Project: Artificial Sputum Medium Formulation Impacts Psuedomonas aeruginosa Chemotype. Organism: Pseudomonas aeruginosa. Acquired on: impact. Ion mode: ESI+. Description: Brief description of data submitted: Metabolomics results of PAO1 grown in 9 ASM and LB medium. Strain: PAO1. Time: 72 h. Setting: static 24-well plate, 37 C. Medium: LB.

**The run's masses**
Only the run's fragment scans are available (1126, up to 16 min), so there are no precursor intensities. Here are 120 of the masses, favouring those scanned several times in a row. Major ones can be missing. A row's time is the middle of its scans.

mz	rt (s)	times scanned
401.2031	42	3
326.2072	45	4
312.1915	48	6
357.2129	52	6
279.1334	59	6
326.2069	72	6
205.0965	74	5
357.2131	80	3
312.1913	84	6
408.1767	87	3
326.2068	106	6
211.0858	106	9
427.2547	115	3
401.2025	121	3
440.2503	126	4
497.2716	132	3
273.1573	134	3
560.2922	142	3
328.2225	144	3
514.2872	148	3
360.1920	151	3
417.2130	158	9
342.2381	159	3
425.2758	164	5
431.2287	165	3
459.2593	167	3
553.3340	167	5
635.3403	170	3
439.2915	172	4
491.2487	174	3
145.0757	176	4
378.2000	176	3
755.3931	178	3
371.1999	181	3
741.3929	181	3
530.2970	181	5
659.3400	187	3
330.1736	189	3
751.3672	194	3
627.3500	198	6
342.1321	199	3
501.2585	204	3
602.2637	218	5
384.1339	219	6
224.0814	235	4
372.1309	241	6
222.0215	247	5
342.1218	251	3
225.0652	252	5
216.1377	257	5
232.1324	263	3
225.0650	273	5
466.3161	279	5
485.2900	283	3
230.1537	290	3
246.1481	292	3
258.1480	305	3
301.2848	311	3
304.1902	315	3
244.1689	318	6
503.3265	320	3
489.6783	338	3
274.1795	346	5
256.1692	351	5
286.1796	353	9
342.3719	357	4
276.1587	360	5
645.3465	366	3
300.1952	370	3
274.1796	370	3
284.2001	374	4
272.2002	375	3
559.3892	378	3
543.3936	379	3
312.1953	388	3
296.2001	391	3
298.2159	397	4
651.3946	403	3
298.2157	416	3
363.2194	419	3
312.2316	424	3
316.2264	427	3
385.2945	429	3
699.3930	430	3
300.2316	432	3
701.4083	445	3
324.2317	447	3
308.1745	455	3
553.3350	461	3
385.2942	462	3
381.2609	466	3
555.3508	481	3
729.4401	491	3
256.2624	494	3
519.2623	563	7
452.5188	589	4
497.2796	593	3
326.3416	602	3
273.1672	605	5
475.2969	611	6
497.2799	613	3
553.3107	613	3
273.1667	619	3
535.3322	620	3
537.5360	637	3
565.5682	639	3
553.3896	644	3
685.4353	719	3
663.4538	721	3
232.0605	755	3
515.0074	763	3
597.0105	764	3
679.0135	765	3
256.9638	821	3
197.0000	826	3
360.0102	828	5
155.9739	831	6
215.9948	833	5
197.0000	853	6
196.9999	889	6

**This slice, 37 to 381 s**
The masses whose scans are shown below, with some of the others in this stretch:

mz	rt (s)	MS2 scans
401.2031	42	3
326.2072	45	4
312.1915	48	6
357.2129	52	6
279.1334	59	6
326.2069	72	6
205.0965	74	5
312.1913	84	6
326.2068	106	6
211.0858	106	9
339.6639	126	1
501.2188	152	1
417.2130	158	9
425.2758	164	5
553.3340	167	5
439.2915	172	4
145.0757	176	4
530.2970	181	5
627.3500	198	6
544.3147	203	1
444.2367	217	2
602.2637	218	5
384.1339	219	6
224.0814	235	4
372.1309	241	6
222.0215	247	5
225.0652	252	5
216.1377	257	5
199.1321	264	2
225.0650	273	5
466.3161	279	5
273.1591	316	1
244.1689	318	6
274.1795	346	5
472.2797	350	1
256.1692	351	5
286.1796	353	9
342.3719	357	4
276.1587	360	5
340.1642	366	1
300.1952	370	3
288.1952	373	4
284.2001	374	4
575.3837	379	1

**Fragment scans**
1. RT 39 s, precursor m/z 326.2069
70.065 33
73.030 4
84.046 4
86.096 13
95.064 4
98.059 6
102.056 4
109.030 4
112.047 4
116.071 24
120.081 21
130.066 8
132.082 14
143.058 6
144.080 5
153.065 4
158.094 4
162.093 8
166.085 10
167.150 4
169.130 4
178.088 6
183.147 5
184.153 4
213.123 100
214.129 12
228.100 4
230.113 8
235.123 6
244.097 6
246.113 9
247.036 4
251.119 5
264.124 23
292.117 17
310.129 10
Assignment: Likely formula C16H27N3O4 ([M+H]+, ion C16H28N3O4+).
Possible structures for C16H27N3O4 [M+H]+ (probability): 0.32 Ile-Pro-Pro, CCC(C)C(N)C(=O)N1CCCC1C(=O)N1CCCC1C(=O)O; 0.31 Leu-Pro-Pro, CC(C)CC(N)C(=O)N1CCCC1C(=O)N1CCCC1C(=O)O; 0.37 other
Peak formulas, by exact mass: 230.113 C9H16N3O4+ loss of C7H12; 213.123 C10H17N2O3+; 166.085 C9H12NO2+; 153.065 C7H9N2O2+; 144.080 C10H10N+; 120.081 C8H10N+; 98.059 C5H8NO+; 86.096 C5H12N+; 70.065 C4H8N+

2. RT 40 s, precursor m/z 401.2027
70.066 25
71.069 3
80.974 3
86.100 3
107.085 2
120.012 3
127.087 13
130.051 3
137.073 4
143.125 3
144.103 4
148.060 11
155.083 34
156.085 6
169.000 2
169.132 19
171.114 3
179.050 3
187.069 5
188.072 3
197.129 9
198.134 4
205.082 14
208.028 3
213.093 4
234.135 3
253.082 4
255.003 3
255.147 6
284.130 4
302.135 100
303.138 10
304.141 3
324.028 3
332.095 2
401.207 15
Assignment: By mass alone: 148.060 C5H10NO4+, 127.087 C6H11N2O+. No confident formula. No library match.

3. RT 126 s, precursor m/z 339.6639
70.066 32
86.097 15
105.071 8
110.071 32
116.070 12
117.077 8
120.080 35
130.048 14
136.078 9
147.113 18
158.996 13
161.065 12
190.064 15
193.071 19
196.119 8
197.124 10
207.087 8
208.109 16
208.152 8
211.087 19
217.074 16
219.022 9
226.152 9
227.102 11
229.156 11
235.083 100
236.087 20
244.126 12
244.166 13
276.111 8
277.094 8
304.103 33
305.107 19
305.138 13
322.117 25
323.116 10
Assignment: By mass alone: 120.080 C8H10N+, 116.070 C5H10NO2+, 110.071 C5H8N3+, 86.097 C5H12N+. No confident formula. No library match.

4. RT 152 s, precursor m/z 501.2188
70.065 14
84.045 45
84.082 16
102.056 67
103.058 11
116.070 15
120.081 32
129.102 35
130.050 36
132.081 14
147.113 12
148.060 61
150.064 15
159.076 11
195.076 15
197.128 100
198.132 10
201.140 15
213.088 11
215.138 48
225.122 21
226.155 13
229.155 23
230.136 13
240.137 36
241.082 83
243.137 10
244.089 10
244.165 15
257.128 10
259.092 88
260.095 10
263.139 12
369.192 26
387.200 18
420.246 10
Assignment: Likely formula C21H32N4O10 ([M+H]+, ion C21H33N4O10+). This scan alone may not settle the call.
Possible structures for C21H32N4O10 [M+H]+ (probability): 0.09 CC(C)CC(NC(=O)C1CCC(=O)N1)C(=O)NC(CCC(=O)O)C(=O)NC(CCC(=O)O)C(=O)O (in silico); 0.04 CCC(C)C(NC(=O)C1CCC(=O)N1)C(=O)NC(CCC(=O)O)C(=O)NC(CCC(=O)O)C(=O)O (in silico); 0.87 other
Peak formulas, by exact mass: 387.200 C19H31O8+; 369.192 C20H25N4O3+; 263.139 C14H19N2O3+; 259.092 C10H15N2O6+; 257.128 C15H17N2O2+; 244.165 C11H22N3O3+; 243.137 C16H19O2+; 241.082 C10H13N2O5+; 240.137 C16H18NO+; 229.155 C11H21N2O3+; 226.155 C11H20N3O2+; 225.122 C11H17N2O3+; 215.138 C10H19N2O3+; 213.088 C12H11N3O+•; 197.128 C10H17N2O2+; 195.076 C9H11N2O3+; 159.076 C6H11N2O3+; 148.060 C5H10NO4+; 147.113 C6H15N2O2+; 132.081 C9H10N+; 130.050 C5H8NO3+; 129.102 C6H13N2O+; 120.081 C8H10N+; 116.070 C5H10NO2+; 70.065 C4H8N+

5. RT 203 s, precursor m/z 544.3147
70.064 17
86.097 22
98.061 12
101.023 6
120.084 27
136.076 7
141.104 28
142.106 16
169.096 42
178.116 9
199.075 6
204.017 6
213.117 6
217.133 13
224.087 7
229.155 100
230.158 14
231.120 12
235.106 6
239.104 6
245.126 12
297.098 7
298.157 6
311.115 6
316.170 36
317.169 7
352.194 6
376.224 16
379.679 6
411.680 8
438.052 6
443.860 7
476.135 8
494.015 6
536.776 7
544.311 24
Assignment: By mass alone: 136.076 C8H10NO+, 101.023 C4H5O3+, 86.097 C5H12N+. No confident formula. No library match.

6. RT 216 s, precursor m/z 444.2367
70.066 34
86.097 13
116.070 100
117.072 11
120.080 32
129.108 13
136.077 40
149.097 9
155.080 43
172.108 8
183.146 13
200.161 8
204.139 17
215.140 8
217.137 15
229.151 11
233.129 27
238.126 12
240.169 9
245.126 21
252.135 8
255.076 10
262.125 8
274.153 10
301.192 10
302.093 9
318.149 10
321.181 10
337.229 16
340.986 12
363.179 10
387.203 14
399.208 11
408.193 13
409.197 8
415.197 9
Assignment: Tentative composition C25H34NO6+.

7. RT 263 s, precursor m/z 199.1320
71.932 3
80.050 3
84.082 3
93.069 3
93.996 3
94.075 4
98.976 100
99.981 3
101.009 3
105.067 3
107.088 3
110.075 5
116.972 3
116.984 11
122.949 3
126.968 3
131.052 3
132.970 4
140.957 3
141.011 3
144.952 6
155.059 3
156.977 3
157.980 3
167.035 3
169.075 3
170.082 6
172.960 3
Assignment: Tentative composition C11H19O3+. This spectrum alone may not be enough to confirm it. Much of the strong signal is not assigned to this ion.

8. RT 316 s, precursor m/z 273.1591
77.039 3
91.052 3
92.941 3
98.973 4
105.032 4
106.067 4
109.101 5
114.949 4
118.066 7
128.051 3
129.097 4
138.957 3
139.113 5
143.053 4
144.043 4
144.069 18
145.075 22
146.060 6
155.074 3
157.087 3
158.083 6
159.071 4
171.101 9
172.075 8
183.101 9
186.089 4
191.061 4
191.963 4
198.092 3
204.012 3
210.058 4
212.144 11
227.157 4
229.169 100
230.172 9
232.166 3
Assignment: Likely formula C16H20N2O2 ([M+H]+, ion C16H21N2O2+).
Peak formulas, by exact mass: 229.169 C15H21N2+ loss of CO2; 172.075 C11H10NO+; 146.060 C9H8NO+; 145.075 C9H9N2+; 144.069 C9H8N2+•; 109.101 C8H13+; 105.032 C7H5O+

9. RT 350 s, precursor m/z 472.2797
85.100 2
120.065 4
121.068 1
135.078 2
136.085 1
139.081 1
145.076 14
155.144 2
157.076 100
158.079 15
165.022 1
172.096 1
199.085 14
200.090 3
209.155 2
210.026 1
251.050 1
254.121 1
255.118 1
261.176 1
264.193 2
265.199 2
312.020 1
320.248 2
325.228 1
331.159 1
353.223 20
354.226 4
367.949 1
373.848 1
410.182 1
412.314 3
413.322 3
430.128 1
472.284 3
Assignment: By mass alone: 157.076 C10H9N2+, 145.076 C9H9N2+. No confident formula. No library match.

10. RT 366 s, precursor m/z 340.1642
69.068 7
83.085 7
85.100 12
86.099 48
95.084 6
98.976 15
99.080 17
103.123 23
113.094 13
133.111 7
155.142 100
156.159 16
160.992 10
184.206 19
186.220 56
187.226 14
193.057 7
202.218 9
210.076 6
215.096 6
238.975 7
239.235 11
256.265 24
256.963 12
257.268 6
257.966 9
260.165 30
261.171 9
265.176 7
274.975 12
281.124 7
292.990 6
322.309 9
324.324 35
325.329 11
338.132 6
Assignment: By mass alone: 103.123 C5H15N2+, 99.080 C6H11O+, 85.100 C6H13+, 83.085 C6H11+. No confident formula. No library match.

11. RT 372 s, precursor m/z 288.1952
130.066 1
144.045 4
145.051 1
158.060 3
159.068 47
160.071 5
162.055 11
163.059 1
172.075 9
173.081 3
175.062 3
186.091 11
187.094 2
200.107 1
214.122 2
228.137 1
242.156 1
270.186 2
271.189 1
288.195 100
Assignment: Ion formula C18H26NO2+; adduct and structure open. Likely class: Quinolines and derivatives.
Peak formulas, by exact mass: 288.195 precursor; 186.091 C12H12NO+; 172.075 C11H10NO+; 162.055 C9H8NO2+; 159.068 C10H9NO+•; 158.060 C10H8NO+; 144.045 C9H6NO+

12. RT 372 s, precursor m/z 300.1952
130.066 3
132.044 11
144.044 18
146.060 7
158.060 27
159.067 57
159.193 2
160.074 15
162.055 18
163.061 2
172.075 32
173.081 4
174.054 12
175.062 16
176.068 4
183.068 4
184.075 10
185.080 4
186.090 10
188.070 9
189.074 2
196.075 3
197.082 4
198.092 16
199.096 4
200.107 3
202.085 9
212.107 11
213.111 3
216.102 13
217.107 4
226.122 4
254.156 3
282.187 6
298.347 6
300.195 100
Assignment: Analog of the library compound (CCCCCC=CCc1c(C)c(O)c2ccccc2[n+]1[O-]); mass difference +14.0157, +CH2. (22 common, 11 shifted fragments) So [M+H]+ of C19H25NO2. Suggests one more CH2 (methylated form or homolog). Treat the relationship as a lead only.
Peak formulas, by exact mass: 300.195 precursor; 226.122 C15H16NO+ loss of C4H10O; 216.102 C13H14NO2+ loss of C6H12; 212.107 C14H14NO+ loss of C5H12O; 200.107 C13H14NO+; 198.092 C13H12NO+; 188.070 C11H10NO2+; 186.090 C12H12NO+; 184.075 C12H10NO+; 175.062 C10H9NO2+•; 174.054 C10H8NO2+; 172.075 C11H10NO+; 162.055 C9H8NO2+; 159.067 C10H9NO+•; 158.060 C10H8NO+; 146.060 C9H8NO+; 144.044 C9H6NO+; 132.044 C8H6NO+

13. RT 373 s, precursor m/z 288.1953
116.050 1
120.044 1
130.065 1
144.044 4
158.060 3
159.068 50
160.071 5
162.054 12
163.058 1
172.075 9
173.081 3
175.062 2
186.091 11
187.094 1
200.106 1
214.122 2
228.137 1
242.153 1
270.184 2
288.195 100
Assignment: Ion formula C18H26NO2+; adduct and structure open. Likely class: Quinolines and derivatives.
Peak formulas, by exact mass: 288.195 precursor; 270.184 C18H24NO+ loss of H2O; 186.091 C12H12NO+; 172.075 C11H10NO+; 162.054 C9H8NO2+; 159.068 C10H9NO+•; 158.060 C10H8NO+; 144.044 C9H6NO+

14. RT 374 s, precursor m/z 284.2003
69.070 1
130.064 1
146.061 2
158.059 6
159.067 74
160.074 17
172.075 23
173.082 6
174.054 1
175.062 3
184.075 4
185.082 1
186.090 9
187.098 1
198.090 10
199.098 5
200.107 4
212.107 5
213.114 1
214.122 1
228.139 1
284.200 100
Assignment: Likely formula C19H25NO ([M+H]+, ion C19H26NO+). Likely class: Quinolines and derivatives.
Possible structures for C19H25NO [M+H]+ (probability): 0.10 CCCCCCCC=CCc1cc(=O)c2ccccc2[nH]1 (in silico); 0.90 other
Peak formulas, by exact mass: 284.200 precursor; 212.107 C14H14NO+ loss of C5H12; 200.107 C13H14NO+ loss of C6H12; 198.090 C13H12NO+ loss of C6H14; 186.090 C12H12NO+ loss of C7H14; 184.075 C12H10NO+; 172.075 C11H10NO+; 159.067 C10H9NO+•; 158.059 C10H8NO+

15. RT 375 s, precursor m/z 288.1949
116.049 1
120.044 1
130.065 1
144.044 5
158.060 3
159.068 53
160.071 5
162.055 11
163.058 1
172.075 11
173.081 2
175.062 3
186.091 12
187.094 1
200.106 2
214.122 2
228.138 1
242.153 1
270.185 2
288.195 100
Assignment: Ion formula C18H26NO2+; adduct and structure open. Likely class: Quinolines and derivatives.
Peak formulas, by exact mass: 288.195 precursor; 186.091 C12H12NO+; 172.075 C11H10NO+; 162.055 C9H8NO2+; 159.068 C10H9NO+•; 158.060 C10H8NO+; 144.044 C9H6NO+

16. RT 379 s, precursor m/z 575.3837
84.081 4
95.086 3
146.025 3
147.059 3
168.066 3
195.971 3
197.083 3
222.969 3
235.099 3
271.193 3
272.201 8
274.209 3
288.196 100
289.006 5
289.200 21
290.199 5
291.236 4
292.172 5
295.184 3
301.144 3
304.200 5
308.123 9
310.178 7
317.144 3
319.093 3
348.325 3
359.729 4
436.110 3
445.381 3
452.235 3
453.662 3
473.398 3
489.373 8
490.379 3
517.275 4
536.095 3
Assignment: Likely formula C18H25NO2 ([2M+H]+, ion C36H51N2O4+). This ion alone may not settle the call.
Peak formulas, by exact mass: 489.373 C34H49O2+ loss of C2H2N2O2; 310.178 C20H24NO2+; 288.196 C18H26NO2+; 272.201 C18H26NO+

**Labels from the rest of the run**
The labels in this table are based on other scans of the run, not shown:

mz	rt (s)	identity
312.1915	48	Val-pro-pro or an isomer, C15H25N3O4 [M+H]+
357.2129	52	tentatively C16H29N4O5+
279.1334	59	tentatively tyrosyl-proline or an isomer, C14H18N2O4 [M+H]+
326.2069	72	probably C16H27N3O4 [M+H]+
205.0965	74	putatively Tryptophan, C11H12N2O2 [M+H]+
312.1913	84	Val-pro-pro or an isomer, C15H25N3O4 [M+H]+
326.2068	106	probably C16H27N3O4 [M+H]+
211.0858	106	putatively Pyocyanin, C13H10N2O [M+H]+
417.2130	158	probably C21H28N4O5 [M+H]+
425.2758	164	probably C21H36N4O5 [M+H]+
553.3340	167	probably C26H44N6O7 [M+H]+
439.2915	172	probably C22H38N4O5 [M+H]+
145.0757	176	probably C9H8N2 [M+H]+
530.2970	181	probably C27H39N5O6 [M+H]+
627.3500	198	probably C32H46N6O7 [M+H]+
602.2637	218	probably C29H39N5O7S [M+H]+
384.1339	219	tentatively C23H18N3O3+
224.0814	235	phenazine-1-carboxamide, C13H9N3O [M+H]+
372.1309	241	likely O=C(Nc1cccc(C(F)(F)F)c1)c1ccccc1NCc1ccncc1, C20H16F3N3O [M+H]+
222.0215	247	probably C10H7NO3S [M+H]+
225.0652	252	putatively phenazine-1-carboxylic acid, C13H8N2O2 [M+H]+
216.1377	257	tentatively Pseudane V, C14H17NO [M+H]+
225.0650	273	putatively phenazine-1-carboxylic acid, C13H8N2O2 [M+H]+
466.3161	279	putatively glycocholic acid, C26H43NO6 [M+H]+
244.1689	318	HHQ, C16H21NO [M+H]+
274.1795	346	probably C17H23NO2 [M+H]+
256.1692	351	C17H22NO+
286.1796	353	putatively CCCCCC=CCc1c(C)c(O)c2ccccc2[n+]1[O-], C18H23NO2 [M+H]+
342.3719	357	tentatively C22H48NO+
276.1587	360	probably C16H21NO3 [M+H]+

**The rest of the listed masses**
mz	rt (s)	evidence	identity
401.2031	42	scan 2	no label
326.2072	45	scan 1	probably C16H27N3O4 [M+H]+
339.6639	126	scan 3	no label
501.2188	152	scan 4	probably C21H32N4O10 [M+H]+
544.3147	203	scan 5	no label
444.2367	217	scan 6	tentatively C25H34NO6+
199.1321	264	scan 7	tentatively C11H19O3+ (the spectrum may be mixed)
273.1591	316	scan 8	probably C16H20N2O2 [M+H]+
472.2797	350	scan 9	no label
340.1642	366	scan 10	no label
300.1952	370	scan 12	probably C19H25NO2 [M+H]+
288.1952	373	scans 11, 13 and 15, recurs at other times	C18H26NO2+ (perhaps background, or a peak's tail)
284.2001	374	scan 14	probably C19H25NO [M+H]+
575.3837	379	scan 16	probably C18H25NO2 [2M+H]+